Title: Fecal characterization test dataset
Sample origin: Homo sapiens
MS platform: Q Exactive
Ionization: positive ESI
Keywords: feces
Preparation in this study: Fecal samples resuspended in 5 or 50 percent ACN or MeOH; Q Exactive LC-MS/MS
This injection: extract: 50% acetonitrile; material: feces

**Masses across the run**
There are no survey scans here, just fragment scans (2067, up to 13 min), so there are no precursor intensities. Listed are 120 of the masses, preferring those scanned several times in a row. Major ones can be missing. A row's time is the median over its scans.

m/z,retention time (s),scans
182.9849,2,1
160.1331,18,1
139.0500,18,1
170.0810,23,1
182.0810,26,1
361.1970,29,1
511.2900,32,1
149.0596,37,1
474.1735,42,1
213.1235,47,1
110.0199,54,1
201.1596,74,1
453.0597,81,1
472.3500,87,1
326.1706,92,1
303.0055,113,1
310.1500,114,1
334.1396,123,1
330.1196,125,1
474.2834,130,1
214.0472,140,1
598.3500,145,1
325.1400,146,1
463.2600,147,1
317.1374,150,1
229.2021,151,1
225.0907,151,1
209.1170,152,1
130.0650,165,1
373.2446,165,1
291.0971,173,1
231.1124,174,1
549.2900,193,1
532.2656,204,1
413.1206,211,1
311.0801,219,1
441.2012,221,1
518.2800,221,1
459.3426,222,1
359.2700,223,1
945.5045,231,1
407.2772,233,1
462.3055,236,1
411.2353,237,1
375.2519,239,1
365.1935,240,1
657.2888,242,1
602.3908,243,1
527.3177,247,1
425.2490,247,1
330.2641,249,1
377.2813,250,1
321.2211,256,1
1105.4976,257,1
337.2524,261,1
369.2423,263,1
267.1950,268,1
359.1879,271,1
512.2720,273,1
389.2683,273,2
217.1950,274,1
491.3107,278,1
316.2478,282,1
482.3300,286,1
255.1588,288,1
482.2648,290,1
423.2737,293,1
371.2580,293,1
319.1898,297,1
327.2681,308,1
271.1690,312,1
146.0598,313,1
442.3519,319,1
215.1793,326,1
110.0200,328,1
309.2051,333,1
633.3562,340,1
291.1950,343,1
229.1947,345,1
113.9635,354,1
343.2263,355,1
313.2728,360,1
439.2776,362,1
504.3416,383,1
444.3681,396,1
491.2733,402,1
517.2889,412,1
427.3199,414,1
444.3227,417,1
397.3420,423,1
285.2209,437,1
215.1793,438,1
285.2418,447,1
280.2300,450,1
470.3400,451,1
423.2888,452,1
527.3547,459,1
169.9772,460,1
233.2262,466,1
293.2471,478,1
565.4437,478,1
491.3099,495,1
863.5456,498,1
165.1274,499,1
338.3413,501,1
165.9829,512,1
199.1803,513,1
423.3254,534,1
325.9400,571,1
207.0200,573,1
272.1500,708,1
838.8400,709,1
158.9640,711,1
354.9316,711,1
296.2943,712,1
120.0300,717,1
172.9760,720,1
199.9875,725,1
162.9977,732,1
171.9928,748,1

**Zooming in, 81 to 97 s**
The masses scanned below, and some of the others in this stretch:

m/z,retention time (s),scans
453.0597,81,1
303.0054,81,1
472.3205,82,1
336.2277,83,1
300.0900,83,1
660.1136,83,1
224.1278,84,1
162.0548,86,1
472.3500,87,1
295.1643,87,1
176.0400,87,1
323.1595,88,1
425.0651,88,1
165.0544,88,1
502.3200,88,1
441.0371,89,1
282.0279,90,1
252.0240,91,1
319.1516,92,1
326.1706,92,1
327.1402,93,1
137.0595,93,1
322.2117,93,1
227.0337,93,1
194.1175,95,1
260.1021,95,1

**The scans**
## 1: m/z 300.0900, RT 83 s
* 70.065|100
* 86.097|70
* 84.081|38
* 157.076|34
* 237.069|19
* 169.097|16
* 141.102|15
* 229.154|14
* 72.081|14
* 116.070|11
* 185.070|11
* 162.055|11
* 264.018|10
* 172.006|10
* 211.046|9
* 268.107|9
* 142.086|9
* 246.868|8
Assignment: Small ions: 157.076 C10H9N2+, 86.097 C5H12N+, 84.081 C5H10N+, 72.081 C4H10N+, 70.065 C4H8N+. Often a marker: 86.097 (leucine or isoleucine immonium), 84.081 (lysine or pipecolate immonium), 70.065 (proline immonium); isomers are possible.

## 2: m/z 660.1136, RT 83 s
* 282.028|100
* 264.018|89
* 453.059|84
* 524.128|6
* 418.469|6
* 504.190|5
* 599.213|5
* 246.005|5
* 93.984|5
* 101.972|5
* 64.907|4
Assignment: Formula candidates: C20H32NNaO20P+, score 0.20.

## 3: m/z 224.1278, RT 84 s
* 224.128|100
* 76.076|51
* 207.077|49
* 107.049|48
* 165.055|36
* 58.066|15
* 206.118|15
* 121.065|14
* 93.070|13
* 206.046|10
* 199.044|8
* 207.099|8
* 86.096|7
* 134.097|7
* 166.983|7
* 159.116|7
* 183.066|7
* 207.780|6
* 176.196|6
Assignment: Composition C12H18NO3+; not identified further.

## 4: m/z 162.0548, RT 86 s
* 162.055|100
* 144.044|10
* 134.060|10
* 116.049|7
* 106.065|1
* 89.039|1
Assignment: Ion C9H8NO2+, likely [M+H]+ of C9H7NO2; structure open.

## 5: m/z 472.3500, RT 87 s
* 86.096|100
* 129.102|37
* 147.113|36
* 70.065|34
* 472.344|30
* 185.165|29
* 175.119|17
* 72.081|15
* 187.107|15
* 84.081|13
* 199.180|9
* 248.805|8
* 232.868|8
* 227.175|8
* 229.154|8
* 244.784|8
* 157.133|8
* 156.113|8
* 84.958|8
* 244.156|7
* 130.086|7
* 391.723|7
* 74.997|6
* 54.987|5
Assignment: Assigned product ions: 129.102 C6H13N2O+, 86.096 C5H12N+. Ion C23H46N5O5+, likely [M+H]+ of C23H45N5O5; structure open. Likely class: Polypeptides.

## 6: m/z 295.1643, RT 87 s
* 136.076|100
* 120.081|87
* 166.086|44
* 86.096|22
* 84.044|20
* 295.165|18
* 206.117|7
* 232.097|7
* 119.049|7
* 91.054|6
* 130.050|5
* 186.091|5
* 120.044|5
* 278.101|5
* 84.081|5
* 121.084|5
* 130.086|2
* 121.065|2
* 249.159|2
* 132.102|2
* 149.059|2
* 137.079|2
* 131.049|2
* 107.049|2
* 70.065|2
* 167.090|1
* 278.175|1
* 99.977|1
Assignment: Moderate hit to H-Tyr-Leu-OH, CC(C)CC(NC(=O)C(N)Cc1ccc(O)cc1)C(=O)O; C15H22N2O4 as [M+H]+. The formula is firmer than the structure.

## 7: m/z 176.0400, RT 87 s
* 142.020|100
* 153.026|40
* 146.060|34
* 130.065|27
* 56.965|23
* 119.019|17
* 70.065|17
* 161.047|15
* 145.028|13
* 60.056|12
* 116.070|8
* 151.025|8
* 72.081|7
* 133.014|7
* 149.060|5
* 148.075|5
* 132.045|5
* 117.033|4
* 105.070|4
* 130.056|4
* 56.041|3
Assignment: Small ions: 130.065 C9H8N+. Often a marker: 130.065 (indole methylene); isomers are possible.

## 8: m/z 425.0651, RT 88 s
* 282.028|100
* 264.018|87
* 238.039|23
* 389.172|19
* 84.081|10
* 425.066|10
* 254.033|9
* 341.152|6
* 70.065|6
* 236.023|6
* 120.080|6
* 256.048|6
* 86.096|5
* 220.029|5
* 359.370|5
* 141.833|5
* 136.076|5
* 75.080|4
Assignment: Small ions: 120.080 C8H10N+, 86.096 C5H12N+, 84.081 C5H10N+, 70.065 C4H8N+.

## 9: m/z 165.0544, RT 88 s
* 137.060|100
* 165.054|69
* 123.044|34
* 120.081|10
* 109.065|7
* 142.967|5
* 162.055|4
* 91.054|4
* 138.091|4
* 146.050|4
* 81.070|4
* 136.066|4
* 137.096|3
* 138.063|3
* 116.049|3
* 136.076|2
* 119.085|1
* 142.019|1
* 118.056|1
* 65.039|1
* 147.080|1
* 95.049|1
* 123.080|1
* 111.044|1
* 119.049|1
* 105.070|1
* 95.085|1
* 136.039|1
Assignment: Formula candidates: C9H9O3+, score 0.91. Neutral losses: CO to 137.060, C2H2O to 123.044. Small ions: 123.044 C7H7O2+, 109.065 C7H9O+.

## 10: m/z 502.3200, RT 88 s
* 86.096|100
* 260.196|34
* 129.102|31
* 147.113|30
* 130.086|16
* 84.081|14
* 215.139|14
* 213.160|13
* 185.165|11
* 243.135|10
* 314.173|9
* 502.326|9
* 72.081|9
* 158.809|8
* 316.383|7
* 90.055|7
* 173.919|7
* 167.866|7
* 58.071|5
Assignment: Ion C23H44N5O7+, likely [M+H]+ of C23H43N5O7; structure open.

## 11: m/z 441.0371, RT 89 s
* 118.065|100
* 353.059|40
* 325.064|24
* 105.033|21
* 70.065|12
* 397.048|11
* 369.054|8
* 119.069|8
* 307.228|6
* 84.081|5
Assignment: Formula candidates: C12H17N4O10S2+, score 0.20. Neutral losses: CO2 to 397.048. Small ions: 118.065 C8H8N+, 84.081 C5H10N+, 70.065 C4H8N+.

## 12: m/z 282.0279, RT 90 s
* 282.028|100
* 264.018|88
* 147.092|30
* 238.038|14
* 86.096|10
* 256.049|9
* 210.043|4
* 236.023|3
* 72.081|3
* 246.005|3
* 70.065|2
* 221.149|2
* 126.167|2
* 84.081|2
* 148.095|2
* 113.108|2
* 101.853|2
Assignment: Likely metal adduct ion.

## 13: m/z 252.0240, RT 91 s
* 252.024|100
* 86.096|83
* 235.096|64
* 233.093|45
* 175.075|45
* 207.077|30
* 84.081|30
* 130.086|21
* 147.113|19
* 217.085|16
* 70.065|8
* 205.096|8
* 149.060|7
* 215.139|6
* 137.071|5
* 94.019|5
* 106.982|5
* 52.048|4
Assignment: No confident match or formula.

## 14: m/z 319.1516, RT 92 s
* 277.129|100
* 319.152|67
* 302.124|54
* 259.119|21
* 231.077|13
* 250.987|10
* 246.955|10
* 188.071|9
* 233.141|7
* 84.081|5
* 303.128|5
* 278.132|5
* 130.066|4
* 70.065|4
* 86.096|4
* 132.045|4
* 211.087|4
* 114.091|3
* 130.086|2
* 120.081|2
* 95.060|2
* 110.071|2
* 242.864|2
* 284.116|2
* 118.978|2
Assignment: Best ion formula, uncertain: C14H19N6O3+. A better scan would help confirm this.

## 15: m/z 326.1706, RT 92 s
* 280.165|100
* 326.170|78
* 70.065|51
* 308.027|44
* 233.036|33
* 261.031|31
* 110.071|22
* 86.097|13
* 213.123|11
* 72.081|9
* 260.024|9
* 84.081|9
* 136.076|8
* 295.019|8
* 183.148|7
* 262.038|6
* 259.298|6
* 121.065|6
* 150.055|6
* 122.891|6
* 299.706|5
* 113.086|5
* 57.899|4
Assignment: Ion C15H24N3O5+, likely [M+H]+ of C15H23N3O5; structure open. A better scan would help confirm this.

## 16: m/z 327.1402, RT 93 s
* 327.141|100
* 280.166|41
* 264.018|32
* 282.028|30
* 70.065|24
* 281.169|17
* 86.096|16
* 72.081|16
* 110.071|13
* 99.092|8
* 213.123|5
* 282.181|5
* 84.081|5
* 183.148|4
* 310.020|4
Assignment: Small ions: 110.071 C5H8N3+, 99.092 C5H11N2+, 86.096 C5H12N+, 72.081 C4H10N+, 70.065 C4H8N+. Often a marker: 110.071 (histidine immonium), 86.096 (leucine or isoleucine immonium), 70.065 (proline immonium); isomers are possible.

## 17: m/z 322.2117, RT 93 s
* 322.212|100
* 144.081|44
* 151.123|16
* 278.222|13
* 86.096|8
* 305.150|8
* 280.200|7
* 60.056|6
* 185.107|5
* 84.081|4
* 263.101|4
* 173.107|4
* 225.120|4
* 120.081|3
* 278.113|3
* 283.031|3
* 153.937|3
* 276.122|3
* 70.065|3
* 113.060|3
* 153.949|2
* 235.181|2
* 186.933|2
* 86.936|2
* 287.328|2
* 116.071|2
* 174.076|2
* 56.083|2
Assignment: Fragment formulas: 278.222 C16H28N3O+, 151.123 C9H15N2+, 144.081 C10H10N+, 86.096 C5H12N+. Best ion formula, uncertain: C17H28N3O3+.

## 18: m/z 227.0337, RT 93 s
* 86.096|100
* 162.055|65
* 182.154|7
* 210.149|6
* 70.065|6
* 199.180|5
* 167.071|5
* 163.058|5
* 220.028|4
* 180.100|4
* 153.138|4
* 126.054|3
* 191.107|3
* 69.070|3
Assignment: Small ions: 70.065 C4H8N+.

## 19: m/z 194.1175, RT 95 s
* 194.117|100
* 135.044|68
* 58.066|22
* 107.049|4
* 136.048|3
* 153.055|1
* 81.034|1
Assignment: [M]+ of C11H16NO2; a weak lead is (4-carboxyphenyl)methyl-trimethylazanium, C[N+](C)(C)Cc1ccc(C(=O)O)cc1 or something close to it.
Structure candidates for C11H16NO2 [M]+, most likely first:
- 35% (4-carboxyphenyl)methyl-trimethylazanium, C[N+](C)(C)Cc1ccc(C(=O)O)cc1
- 6% (3-carboxyphenyl)methyl-trimethylazanium, C[N+](C)(C)Cc1cccc(C(=O)O)c1
- 59% none of these

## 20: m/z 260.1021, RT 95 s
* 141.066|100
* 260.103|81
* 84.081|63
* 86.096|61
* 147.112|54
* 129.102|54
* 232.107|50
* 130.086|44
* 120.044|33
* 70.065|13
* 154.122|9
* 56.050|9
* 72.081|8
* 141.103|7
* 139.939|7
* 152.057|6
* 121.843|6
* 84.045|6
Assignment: Formula candidates: C13H14N3O3+, score 0.52. If right, neutral C13H13N3O3, [M+H]+. Neutral losses: CO to 232.107. Small ions: 141.066 C6H9N2O2+, 130.086 C6H12NO2+, 86.096 C5H12N+, 84.081 C5H10N+. Often a marker: 86.096 (leucine or isoleucine immonium), 84.081 (lysine or pipecolate immonium); isomers are possible.

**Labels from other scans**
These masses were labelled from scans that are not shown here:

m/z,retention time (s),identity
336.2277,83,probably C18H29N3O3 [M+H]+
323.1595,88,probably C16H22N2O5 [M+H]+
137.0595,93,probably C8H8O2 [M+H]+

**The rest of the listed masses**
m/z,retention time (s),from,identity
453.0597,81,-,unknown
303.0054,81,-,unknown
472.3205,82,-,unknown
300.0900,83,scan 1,unknown
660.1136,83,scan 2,unknown
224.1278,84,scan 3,C12H18NO3+
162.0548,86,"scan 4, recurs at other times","probably C9H7NO2 [M+H]+ (perhaps background, or a peak's tail)"
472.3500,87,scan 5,probably C23H45N5O5 [M+H]+
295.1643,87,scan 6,"tentatively H-Tyr-Leu-OH or an isomer, C15H22N2O4 [M+H]+"
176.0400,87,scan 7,unknown
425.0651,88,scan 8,unknown
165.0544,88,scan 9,unknown
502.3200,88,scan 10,probably C23H43N5O7 [M+H]+
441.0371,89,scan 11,unknown
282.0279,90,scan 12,probably a metal adduct ion
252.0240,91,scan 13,unknown
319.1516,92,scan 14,tentatively C14H19N6O3+
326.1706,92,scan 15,probably C15H23N3O5 [M+H]+
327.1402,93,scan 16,unknown
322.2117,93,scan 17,tentatively C17H28N3O3+
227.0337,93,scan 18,unknown
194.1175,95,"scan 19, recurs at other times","tentatively (4-carboxyphenyl)methyl-trimethylazanium or an isomer, C11H16NO2 [M]+, usually a lab contaminant (perhaps background, or a peak's tail)"
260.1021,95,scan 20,unknown